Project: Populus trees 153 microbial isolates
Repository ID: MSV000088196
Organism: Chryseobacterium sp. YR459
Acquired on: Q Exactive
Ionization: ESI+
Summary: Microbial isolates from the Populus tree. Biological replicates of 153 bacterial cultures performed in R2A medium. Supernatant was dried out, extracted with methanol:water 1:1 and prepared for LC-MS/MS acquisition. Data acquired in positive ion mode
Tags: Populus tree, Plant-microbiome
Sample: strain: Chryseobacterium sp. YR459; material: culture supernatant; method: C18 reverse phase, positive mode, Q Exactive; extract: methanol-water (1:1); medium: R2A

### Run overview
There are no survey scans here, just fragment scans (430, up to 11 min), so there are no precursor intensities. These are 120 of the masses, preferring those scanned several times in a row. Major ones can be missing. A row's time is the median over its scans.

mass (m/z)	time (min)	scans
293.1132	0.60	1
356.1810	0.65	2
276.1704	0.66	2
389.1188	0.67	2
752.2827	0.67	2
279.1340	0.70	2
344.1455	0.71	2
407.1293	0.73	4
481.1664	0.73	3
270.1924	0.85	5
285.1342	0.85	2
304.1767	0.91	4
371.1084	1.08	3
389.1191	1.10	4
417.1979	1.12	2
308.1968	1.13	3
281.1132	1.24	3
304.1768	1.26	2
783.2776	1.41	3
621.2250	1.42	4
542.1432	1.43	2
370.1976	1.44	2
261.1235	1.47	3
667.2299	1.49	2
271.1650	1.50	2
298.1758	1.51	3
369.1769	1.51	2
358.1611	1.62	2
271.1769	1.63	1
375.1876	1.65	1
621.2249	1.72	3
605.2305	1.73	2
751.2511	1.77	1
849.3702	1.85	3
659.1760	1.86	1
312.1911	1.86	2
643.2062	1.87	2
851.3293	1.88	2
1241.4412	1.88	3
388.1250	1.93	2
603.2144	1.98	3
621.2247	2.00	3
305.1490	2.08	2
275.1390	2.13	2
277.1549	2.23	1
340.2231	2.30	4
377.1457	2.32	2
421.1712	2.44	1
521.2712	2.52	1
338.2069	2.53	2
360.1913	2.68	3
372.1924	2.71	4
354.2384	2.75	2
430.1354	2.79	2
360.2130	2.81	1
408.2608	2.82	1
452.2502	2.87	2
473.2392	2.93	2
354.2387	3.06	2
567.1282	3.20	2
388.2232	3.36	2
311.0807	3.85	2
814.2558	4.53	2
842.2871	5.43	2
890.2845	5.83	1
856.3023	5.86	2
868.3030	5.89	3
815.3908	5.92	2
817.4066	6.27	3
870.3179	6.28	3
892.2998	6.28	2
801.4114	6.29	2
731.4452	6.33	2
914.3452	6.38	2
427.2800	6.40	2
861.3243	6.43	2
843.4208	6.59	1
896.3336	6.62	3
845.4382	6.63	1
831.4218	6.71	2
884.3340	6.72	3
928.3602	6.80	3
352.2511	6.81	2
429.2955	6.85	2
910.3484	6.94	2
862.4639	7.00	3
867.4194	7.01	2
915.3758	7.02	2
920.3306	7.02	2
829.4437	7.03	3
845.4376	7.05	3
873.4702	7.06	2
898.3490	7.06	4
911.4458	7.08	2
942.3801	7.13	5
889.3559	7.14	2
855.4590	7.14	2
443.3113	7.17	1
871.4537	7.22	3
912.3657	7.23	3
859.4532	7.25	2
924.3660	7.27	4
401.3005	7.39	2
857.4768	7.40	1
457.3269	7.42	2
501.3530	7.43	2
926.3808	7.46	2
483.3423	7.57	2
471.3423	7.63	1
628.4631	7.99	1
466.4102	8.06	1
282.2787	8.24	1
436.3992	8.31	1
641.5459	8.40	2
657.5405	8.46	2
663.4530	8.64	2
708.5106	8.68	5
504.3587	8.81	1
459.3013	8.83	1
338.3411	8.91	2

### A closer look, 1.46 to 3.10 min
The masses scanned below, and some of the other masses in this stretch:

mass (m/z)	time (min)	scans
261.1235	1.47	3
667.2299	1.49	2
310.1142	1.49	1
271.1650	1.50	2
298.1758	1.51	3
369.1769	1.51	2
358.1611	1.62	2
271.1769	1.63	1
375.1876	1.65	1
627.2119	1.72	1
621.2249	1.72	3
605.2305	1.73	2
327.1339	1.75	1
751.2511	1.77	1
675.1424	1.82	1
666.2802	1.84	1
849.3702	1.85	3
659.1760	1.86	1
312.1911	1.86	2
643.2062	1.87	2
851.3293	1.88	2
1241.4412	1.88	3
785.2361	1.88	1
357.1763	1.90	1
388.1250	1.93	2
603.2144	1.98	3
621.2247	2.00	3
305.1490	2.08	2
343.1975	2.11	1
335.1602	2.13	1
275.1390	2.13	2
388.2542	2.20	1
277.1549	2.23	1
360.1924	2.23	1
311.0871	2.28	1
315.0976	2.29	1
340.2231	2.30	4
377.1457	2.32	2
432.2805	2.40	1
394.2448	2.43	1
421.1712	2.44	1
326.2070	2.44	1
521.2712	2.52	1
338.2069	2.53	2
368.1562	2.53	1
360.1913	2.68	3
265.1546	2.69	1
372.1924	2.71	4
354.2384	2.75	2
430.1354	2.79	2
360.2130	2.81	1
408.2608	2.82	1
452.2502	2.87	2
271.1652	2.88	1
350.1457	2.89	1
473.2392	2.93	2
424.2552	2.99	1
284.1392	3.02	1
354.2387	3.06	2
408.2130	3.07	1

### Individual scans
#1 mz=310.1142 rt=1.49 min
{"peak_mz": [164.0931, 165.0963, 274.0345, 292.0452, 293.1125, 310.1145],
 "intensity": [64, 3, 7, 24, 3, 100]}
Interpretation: Likely formula C12H15N5O5 ([M+H]+, ion C12H16N5O5+).
Chance of each structure for C12H15N5O5 [M+H]+:
  CN(C)c1ncnc2c1ncn2C1OC(C(=O)O)C(O)C1O 36%
  not listed 64%
Peaks:
  m/z 310.1145 precursor
  m/z 164.0931 C7H10N5+

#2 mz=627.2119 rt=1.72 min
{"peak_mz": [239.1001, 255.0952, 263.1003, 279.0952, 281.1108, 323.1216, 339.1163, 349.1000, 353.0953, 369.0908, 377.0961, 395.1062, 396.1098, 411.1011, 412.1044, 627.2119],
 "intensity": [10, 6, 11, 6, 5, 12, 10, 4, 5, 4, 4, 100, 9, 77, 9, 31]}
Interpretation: Candidate ion formulas, none certain: C30H35N4O9S+ 0.13.

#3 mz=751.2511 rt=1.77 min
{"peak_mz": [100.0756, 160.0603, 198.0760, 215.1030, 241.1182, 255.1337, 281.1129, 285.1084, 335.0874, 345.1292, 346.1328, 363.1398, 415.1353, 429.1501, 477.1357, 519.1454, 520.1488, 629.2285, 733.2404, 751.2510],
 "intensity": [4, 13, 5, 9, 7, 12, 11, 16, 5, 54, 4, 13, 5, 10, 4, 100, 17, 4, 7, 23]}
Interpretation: Candidate ion formulas, none certain: C41H39N2O12+ 0.31.

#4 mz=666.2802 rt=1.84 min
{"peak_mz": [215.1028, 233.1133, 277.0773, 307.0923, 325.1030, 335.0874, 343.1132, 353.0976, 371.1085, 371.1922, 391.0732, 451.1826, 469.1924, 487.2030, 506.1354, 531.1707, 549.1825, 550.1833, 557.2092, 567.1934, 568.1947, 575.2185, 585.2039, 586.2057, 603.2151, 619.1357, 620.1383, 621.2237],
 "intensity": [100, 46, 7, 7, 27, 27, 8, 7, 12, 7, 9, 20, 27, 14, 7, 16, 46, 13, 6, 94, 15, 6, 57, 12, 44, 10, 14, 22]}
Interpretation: Losses from the precursor: C2H7N to 621.2237.

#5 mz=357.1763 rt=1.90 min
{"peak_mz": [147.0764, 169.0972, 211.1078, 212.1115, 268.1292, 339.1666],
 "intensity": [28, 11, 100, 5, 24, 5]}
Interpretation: Likely formula C15H24N4O6 ([M+H]+, ion C15H25N4O6+).
Peaks:
  m/z 339.1666 C15H23N4O5+
  m/z 268.1292 C12H18N3O4+
  m/z 211.1078 C10H15N2O3+
  m/z 169.0972 C8H13N2O2+
  m/z 147.0764 C5H11N2O3+

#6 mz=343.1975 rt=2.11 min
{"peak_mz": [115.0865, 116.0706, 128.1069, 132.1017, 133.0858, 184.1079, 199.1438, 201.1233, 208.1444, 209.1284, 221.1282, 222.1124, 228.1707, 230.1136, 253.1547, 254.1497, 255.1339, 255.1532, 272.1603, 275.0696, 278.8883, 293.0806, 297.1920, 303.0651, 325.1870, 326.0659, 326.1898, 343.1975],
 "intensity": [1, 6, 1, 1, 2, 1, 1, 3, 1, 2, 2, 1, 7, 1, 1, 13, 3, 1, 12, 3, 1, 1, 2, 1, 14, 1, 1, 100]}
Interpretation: Tentative composition C15H27N4O5+.
Peaks:
  m/z 343.1975 precursor
  m/z 325.1870 C15H25N4O4+
  m/z 297.1920 C14H25N4O3+
  m/z 272.1603 C12H22N3O4+
  m/z 255.1339 C12H19N2O4+
  m/z 254.1497 C12H20N3O3+
  m/z 253.1547 C13H21N2O3+
  m/z 230.1136 C9H16N3O4+
  m/z 228.1707 C11H22N3O2+
  m/z 222.1124 C12H16NO3+
  m/z 221.1282 C12H17N2O2+
  m/z 209.1284 C11H17N2O2+
  m/z 208.1444 C11H18N3O+
  m/z 201.1233 C9H17N2O3+
  m/z 199.1438 C10H19N2O2+
  m/z 184.1079 C8H14N3O2+
  m/z 133.0858 C6H13O3+
  m/z 132.1017 C6H14NO2+
  m/z 128.1069 C7H14NO+
  m/z 116.0706 C5H10NO2+
  m/z 115.0865 C5H11N2O+

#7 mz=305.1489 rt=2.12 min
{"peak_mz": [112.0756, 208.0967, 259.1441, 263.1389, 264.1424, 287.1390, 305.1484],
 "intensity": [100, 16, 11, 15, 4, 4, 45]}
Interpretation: Likely formula C16H20N2O4 ([M+H]+, ion C16H21N2O4+).
Chance of each structure for C16H20N2O4 [M+H]+:
  CC(=O)N1CCCC1C(=O)NC(Cc1ccccc1)C(=O)O 23%
  CC(=O)NC(Cc1ccccc1)C(=O)N1CCCC1C(=O)O 4%
  not listed 73%
Peaks:
  m/z 305.1484 precursor
  m/z 287.1390 C16H19N2O3+
  m/z 263.1389 C14H19N2O3+
  m/z 259.1441 C15H19N2O2+
  m/z 208.0967 C11H14NO3+
  m/z 112.0756 C6H10NO+

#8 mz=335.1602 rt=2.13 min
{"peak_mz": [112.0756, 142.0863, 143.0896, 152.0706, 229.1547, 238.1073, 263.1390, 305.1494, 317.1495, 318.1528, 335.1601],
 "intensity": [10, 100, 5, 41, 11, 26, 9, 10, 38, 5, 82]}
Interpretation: Likely formula C17H22N2O5 ([M+H]+, ion C17H23N2O5+).
Peaks:
  m/z 335.1601 precursor
  m/z 317.1495 C17H21N2O4+
  m/z 305.1494 C16H21N2O4+
  m/z 263.1390 C14H19N2O3+
  m/z 238.1073 C12H16NO4+
  m/z 152.0706 C8H10NO2+
  m/z 142.0863 C7H12NO2+
  m/z 112.0756 C6H10NO+

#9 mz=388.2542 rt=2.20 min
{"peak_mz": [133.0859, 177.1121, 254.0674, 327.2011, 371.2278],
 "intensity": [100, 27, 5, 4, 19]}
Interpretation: C16H34O9, seen as [M+NH4]+; assigned to Octaethylene glycol, OCCOCCOCCOCCOCCOCCOCCOCCO.
Chance of each structure for C16H34O9 [M+NH4]+:
  Octaethylene glycol, OCCOCCOCCOCCOCCOCCOCCOCCO 91%
  not listed 9%
Peaks:
  m/z 371.2278 C16H35O9+
  m/z 327.2011 C14H31O8+
  m/z 177.1121 C8H17O4+
  m/z 133.0859 C6H13O3+

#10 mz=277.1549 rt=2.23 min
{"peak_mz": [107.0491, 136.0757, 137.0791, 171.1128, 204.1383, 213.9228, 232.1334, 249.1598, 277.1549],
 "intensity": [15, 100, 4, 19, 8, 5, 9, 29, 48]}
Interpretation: The ion is C15H21N2O3+.
Peaks:
  m/z 277.1549 precursor
  m/z 249.1598 C14H21N2O2+
  m/z 232.1334 C14H18NO2+
  m/z 204.1383 C13H18NO+
  m/z 171.1128 C8H15N2O2+
  m/z 136.0757 C8H10NO+
  m/z 107.0491 C7H7O+

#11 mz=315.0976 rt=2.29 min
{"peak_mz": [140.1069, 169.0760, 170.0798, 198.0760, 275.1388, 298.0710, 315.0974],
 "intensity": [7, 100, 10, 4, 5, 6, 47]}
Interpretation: Level 4: C16H14N2O5 | [M+H]+.
Peaks:
  m/z 315.0974 precursor
  m/z 298.0710 C16H12NO5+
  m/z 169.0760 C11H9N2+

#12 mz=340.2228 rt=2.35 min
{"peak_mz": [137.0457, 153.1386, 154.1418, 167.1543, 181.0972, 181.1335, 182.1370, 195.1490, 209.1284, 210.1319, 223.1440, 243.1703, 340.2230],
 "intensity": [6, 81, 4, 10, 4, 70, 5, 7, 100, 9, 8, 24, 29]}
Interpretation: Likely formula C17H29N3O4 ([M+H]+, ion C17H30N3O4+).
Peaks:
  m/z 340.2230 precursor
  m/z 243.1703 C12H23N2O3+
  m/z 223.1440 C12H19N2O2+
  m/z 209.1284 C11H17N2O2+
  m/z 195.1490 C11H19N2O+
  m/z 181.1335 C10H17N2O+
  m/z 181.0972 C9H13N2O2+
  m/z 167.1543 C10H19N2+
  m/z 153.1386 C9H17N2+

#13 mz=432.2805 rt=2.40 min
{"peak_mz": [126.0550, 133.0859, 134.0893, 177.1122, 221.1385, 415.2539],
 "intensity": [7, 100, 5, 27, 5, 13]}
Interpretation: C18H38O10, seen as [M+NH4]+; assigned to Nonaethylene glycol, OCCOCCOCCOCCOCCOCCOCCOCCOCCO.
Chance of each structure for C18H38O10 [M+NH4]+:
  Nonaethylene glycol, OCCOCCOCCOCCOCCOCCOCCOCCOCCO 91%
  not listed 9%
Peaks:
  m/z 415.2539 C18H39O10+
  m/z 221.1385 C10H21O5+
  m/z 177.1122 C8H17O4+
  m/z 133.0859 C6H13O3+

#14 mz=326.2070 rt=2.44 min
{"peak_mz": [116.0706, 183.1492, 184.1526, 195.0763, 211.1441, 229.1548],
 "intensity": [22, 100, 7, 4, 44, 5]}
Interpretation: Likely formula C16H27N3O4 ([M+H]+, ion C16H28N3O4+).
Chance of each structure for C16H27N3O4 [M+H]+:
  Pro-Ile-Pro, CCC(C)C(NC(=O)C1CCCN1)C(=O)N1CCCC1C(=O)O 47%
  Pro-Leu-Pro, CC(C)CC(NC(=O)C1CCCN1)C(=O)N1CCCC1C(=O)O 14%
  not listed 39%
Peaks:
  m/z 229.1548 C11H21N2O3+
  m/z 211.1441 C11H19N2O2+
  m/z 195.0763 C9H11N2O3+
  m/z 183.1492 C10H19N2O+
  m/z 116.0706 C5H10NO2+

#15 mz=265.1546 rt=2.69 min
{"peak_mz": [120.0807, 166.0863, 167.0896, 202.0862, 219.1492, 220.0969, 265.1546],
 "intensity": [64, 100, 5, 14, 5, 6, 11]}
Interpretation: Likely formula C14H20N2O3 ([M+H]+, ion C14H21N2O3+). Class: Carboxylic acids and derivatives.
Chance of each structure for C14H20N2O3 [M+H]+:
  Valylphenylalanine, CC(C)C(N)C(=O)NC(Cc1ccccc1)C(=O)O 14%
  2-(5-aminopentanoylamino)-3-phenylpropanoic acid, NCCCCC(=O)NC(Cc1ccccc1)C(=O)O 4%
  not listed 82%
Peaks:
  m/z 265.1546 precursor
  m/z 220.0969 C12H14NO3+
  m/z 219.1492 C13H19N2O+
  m/z 202.0862 C12H12NO2+
  m/z 166.0863 C9H12NO2+
  m/z 120.0807 C8H10N+

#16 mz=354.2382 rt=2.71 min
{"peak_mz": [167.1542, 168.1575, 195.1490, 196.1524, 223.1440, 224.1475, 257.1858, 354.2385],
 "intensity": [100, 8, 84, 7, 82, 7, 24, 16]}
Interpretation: Likely formula C18H31N3O4 ([M+H]+, ion C18H32N3O4+).
Peaks:
  m/z 354.2385 precursor
  m/z 257.1858 C13H25N2O3+
  m/z 223.1440 C12H19N2O2+
  m/z 195.1490 C11H19N2O+
  m/z 167.1542 C10H19N2+

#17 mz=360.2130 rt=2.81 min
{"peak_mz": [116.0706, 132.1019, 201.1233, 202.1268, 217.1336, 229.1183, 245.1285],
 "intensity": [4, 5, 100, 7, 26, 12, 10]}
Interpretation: Likely formula C16H29N3O6 ([M+H]+, ion C16H30N3O6+).
Peaks:
  m/z 245.1285 C14H17N2O2+
  m/z 229.1183 C10H17N2O4+
  m/z 217.1336 C13H17N2O+
  m/z 201.1233 C9H17N2O3+
  m/z 132.1019 C6H14NO2+
  m/z 116.0706 C5H10NO2+

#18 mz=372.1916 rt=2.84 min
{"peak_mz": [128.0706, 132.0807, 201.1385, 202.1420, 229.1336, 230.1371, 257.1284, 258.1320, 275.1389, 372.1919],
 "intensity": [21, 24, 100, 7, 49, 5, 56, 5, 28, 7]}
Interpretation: Likely formula C20H25N3O4 ([M+H]+, ion C20H26N3O4+).
Peaks:
  m/z 372.1919 precursor
  m/z 275.1389 C15H19N2O3+
  m/z 257.1284 C15H17N2O2+
  m/z 229.1336 C14H17N2O+
  m/z 201.1385 C13H17N2+
  m/z 132.0807 C9H10N+
  m/z 128.0706 C6H10NO2+

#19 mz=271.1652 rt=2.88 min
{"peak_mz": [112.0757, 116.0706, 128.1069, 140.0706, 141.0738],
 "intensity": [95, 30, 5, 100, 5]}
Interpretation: Likely formula C13H22N2O4 ([M+H]+, ion C13H23N2O4+). Class: Carboxylic acids and derivatives.
Peaks:
  m/z 140.0706 C7H10NO2+
  m/z 128.1069 C7H14NO+
  m/z 116.0706 C5H10NO2+
  m/z 112.0757 C6H10NO+

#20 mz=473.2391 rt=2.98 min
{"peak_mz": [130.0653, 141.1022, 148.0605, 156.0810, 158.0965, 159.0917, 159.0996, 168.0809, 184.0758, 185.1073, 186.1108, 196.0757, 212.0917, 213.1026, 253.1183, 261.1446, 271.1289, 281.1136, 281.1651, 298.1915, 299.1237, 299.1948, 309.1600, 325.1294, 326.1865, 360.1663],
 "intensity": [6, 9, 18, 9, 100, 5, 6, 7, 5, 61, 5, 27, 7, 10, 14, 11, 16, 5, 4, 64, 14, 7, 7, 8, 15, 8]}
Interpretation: Likely formula C24H32N4O6 ([M+H]+, ion C24H33N4O6+).
Peaks:
  m/z 326.1865 C19H24N3O2+
  m/z 325.1294 C17H17N4O3+
  m/z 309.1600 C19H21N2O2+
  m/z 299.1237 C13H19N2O6+
  m/z 298.1915 C18H24N3O+
  m/z 281.1651 C18H21N2O+
  m/z 281.1136 C13H17N2O5+
  m/z 271.1289 C12H19N2O5+
  m/z 261.1446 C11H21N2O5+
  m/z 253.1183 C12H17N2O4+
  m/z 213.1026 C13H13N2O+
  m/z 212.0917 C10H14NO4+
  m/z 196.0757 C13H10NO+
  m/z 185.1073 C12H13N2+
  m/z 184.0758 C12H10NO+
  m/z 168.0809 C12H10N+
  m/z 159.0917 C10H11N2+
  m/z 158.0965 C11H12N+
  m/z 156.0810 C11H10N+
  m/z 148.0605 C5H10NO4+
  m/z 141.1022 C7H13N2O+
  m/z 130.0653 C9H8N+

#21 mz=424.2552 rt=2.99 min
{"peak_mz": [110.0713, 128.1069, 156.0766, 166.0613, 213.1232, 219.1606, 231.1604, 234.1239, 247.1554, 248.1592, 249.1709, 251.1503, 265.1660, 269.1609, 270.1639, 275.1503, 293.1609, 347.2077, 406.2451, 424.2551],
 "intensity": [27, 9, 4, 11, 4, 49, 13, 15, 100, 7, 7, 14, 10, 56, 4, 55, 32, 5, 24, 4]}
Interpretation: Likely formula C20H33N5O5 ([M+H]+, ion C20H34N5O5+).
Peaks:
  m/z 424.2551 precursor
  m/z 406.2451 C20H32N5O4+
  m/z 347.2077 C18H27N4O3+
  m/z 293.1609 C14H21N4O3+
  m/z 275.1503 C14H19N4O2+
  m/z 269.1609 C12H21N4O3+
  m/z 265.1660 C13H21N4O2+
  m/z 251.1503 C12H19N4O2+
  m/z 249.1709 C13H21N4O+
  m/z 247.1554 C13H19N4O+
  m/z 234.1239 C12H16N3O2+
  m/z 231.1604 C13H19N4+
  m/z 219.1606 C12H19N4+
  m/z 213.1232 C10H17N2O3+
  m/z 166.0613 C7H8N3O2+
  m/z 156.0766 C6H10N3O2+
  m/z 128.1069 C7H14NO+
  m/z 110.0713 C5H8N3+

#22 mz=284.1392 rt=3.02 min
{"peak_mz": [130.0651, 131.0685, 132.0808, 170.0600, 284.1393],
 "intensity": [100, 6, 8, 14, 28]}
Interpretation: C16H17N3O2, seen as [M+H]+. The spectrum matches cyclo(L-Trp-L-Pro), O=C1NC(Cc2c[nH]c3ccccc23)C(=O)N2CCCC12 (MSI level 2). A positional isomer or stereoisomer could give the same spectrum.
Peaks:
  m/z 284.1393 precursor
  m/z 170.0600 C11H8NO+
  m/z 132.0808 C9H10N+
  m/z 130.0651 C9H8N+ indolylmethyl (quinolinium)

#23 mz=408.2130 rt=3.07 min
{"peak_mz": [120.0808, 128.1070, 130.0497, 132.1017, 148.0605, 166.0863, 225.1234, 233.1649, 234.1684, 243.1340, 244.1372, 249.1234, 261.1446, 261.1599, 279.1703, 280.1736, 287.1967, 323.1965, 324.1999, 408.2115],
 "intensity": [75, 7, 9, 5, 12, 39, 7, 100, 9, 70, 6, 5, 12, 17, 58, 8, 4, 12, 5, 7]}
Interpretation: Likely formula C20H29N3O6 ([M+H]+, ion C20H30N3O6+).
Peaks:
  m/z 408.2115 precursor
  m/z 323.1965 C17H27N2O4+
  m/z 287.1967 C14H27N2O4+
  m/z 279.1703 C15H23N2O3+
  m/z 261.1599 C15H21N2O2+
  m/z 261.1446 C11H21N2O5+
  m/z 249.1234 C13H17N2O3+
  m/z 243.1340 C11H19N2O4+
  m/z 233.1649 C14H21N2O+
  m/z 225.1234 C11H17N2O3+
  m/z 166.0863 C9H12NO2+
  m/z 148.0605 C5H10NO4+
  m/z 132.1017 C6H14NO2+
  m/z 130.0497 C5H8NO3+
  m/z 128.1070 C7H14NO+
  m/z 120.0808 C8H10N+

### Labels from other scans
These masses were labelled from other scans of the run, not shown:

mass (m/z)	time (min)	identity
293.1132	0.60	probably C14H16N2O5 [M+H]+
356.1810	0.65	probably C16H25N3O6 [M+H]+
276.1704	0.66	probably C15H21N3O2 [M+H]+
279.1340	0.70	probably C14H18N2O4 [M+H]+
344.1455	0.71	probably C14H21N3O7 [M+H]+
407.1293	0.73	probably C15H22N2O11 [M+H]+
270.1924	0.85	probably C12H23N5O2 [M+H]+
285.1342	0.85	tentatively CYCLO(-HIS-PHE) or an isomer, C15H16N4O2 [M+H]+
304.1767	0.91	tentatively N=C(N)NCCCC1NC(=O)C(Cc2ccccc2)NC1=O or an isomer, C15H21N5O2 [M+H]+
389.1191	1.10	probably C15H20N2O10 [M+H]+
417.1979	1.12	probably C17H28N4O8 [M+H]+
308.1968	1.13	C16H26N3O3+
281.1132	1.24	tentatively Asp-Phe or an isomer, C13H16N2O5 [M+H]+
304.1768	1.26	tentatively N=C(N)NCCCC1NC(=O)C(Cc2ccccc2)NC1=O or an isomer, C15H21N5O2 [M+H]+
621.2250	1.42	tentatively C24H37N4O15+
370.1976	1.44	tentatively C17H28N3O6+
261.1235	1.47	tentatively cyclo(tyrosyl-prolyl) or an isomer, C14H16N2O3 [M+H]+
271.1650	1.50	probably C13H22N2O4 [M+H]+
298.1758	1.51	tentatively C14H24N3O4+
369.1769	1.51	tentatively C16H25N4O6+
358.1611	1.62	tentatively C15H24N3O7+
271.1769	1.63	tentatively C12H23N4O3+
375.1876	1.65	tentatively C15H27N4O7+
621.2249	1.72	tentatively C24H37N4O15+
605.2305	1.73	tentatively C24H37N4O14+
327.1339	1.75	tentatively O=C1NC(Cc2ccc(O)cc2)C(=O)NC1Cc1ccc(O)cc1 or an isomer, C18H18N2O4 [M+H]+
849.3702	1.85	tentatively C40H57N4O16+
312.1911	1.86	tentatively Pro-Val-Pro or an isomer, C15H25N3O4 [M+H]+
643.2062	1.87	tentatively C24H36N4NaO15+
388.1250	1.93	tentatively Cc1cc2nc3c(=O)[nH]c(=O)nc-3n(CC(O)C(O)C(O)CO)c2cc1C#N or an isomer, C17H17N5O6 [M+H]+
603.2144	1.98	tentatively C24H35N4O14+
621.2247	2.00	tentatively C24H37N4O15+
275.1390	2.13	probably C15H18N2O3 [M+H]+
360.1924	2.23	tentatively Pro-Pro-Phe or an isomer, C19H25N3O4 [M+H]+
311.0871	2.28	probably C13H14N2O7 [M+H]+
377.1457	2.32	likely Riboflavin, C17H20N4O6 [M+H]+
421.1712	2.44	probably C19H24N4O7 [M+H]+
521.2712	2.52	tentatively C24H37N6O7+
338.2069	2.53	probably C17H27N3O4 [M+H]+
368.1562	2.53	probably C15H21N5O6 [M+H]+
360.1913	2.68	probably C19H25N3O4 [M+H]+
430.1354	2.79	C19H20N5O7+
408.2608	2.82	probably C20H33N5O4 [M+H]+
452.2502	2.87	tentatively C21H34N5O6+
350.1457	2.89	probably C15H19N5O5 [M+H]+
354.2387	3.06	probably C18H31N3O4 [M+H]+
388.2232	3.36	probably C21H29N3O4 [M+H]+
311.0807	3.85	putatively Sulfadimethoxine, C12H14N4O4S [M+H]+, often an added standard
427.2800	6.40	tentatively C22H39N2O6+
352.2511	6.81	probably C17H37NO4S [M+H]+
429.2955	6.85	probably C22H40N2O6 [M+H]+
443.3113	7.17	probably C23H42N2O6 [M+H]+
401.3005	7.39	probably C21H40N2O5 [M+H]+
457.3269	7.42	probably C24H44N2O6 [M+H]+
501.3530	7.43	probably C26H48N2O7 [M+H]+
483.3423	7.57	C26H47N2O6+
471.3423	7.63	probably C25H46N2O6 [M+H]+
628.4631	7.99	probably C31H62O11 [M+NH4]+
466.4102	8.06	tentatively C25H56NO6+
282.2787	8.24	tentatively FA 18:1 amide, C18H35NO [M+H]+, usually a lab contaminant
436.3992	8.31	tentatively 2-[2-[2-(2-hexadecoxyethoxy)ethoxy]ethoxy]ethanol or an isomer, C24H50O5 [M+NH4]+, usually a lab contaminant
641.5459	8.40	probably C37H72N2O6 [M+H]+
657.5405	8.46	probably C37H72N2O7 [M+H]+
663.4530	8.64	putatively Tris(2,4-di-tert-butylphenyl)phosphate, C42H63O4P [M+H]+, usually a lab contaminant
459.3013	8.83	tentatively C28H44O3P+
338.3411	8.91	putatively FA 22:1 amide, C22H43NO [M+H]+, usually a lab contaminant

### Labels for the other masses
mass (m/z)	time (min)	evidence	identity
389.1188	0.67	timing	probably [M+H-H2O]+ of the molecule that gives 407.1293 (C15H22N2O11)
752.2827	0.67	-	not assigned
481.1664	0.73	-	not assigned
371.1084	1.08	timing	probably [M+H-H2O]+ of the molecule that gives 389.1191 (C15H20N2O10)
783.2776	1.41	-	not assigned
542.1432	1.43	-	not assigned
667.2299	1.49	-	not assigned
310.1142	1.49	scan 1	probably C12H15N5O5 [M+H]+
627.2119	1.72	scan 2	not assigned
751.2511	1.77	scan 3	not assigned
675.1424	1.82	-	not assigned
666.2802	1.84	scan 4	not assigned
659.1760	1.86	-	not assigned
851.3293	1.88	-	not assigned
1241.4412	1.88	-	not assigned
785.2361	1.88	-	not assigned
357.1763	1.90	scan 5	probably C15H24N4O6 [M+H]+
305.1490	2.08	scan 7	probably C16H20N2O4 [M+H]+
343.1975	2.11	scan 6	tentatively C15H27N4O5+
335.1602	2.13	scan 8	probably C17H22N2O5 [M+H]+
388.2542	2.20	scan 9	Octaethylene glycol, C16H34O9 [M+NH4]+, usually a lab contaminant
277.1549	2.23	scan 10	C15H21N2O3+
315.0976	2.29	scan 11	probably C16H14N2O5 [M+H]+
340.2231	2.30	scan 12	probably C17H29N3O4 [M+H]+
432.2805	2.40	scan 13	Nonaethylene glycol, C18H38O10 [M+NH4]+, usually a lab contaminant
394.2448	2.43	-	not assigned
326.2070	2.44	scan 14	probably C16H27N3O4 [M+H]+
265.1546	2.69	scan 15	probably C14H20N2O3 [M+H]+
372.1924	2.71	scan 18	probably C20H25N3O4 [M+H]+
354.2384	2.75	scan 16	probably C18H31N3O4 [M+H]+
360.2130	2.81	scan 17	probably C16H29N3O6 [M+H]+
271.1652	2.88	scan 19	probably C13H22N2O4 [M+H]+
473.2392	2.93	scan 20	probably C24H32N4O6 [M+H]+
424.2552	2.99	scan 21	probably C20H33N5O5 [M+H]+
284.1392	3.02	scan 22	putatively cyclo(L-Trp-L-Pro), C16H17N3O2 [M+H]+
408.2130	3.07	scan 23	probably C20H29N3O6 [M+H]+
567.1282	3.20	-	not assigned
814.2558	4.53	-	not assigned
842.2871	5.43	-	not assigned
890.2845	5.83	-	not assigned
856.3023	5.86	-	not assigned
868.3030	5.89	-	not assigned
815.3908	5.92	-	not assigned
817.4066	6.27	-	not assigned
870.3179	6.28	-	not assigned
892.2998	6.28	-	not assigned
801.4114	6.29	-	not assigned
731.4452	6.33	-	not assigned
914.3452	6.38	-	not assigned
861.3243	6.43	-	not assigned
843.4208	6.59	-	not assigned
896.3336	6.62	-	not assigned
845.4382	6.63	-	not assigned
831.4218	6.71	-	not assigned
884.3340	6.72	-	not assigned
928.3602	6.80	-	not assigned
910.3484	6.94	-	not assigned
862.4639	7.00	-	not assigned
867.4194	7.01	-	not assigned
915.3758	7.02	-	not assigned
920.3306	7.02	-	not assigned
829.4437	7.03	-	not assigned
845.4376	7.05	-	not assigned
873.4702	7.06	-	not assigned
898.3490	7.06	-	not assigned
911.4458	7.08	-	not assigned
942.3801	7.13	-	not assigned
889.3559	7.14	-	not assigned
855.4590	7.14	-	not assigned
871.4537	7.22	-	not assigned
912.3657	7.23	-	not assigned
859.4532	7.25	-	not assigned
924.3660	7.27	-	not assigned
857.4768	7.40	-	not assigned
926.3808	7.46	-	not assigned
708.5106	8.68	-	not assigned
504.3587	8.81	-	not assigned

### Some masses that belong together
- At 0.73 min, 2 masses probably come from one molecule, C15H22N2O11: 407.1293 [M+H]+ and 389.1188 [M+H-H2O]+.
- At 1.10 min, 2 masses probably come from one molecule, C15H20N2O10: 389.1191 [M+H]+ and 371.1084 [M+H-H2O]+.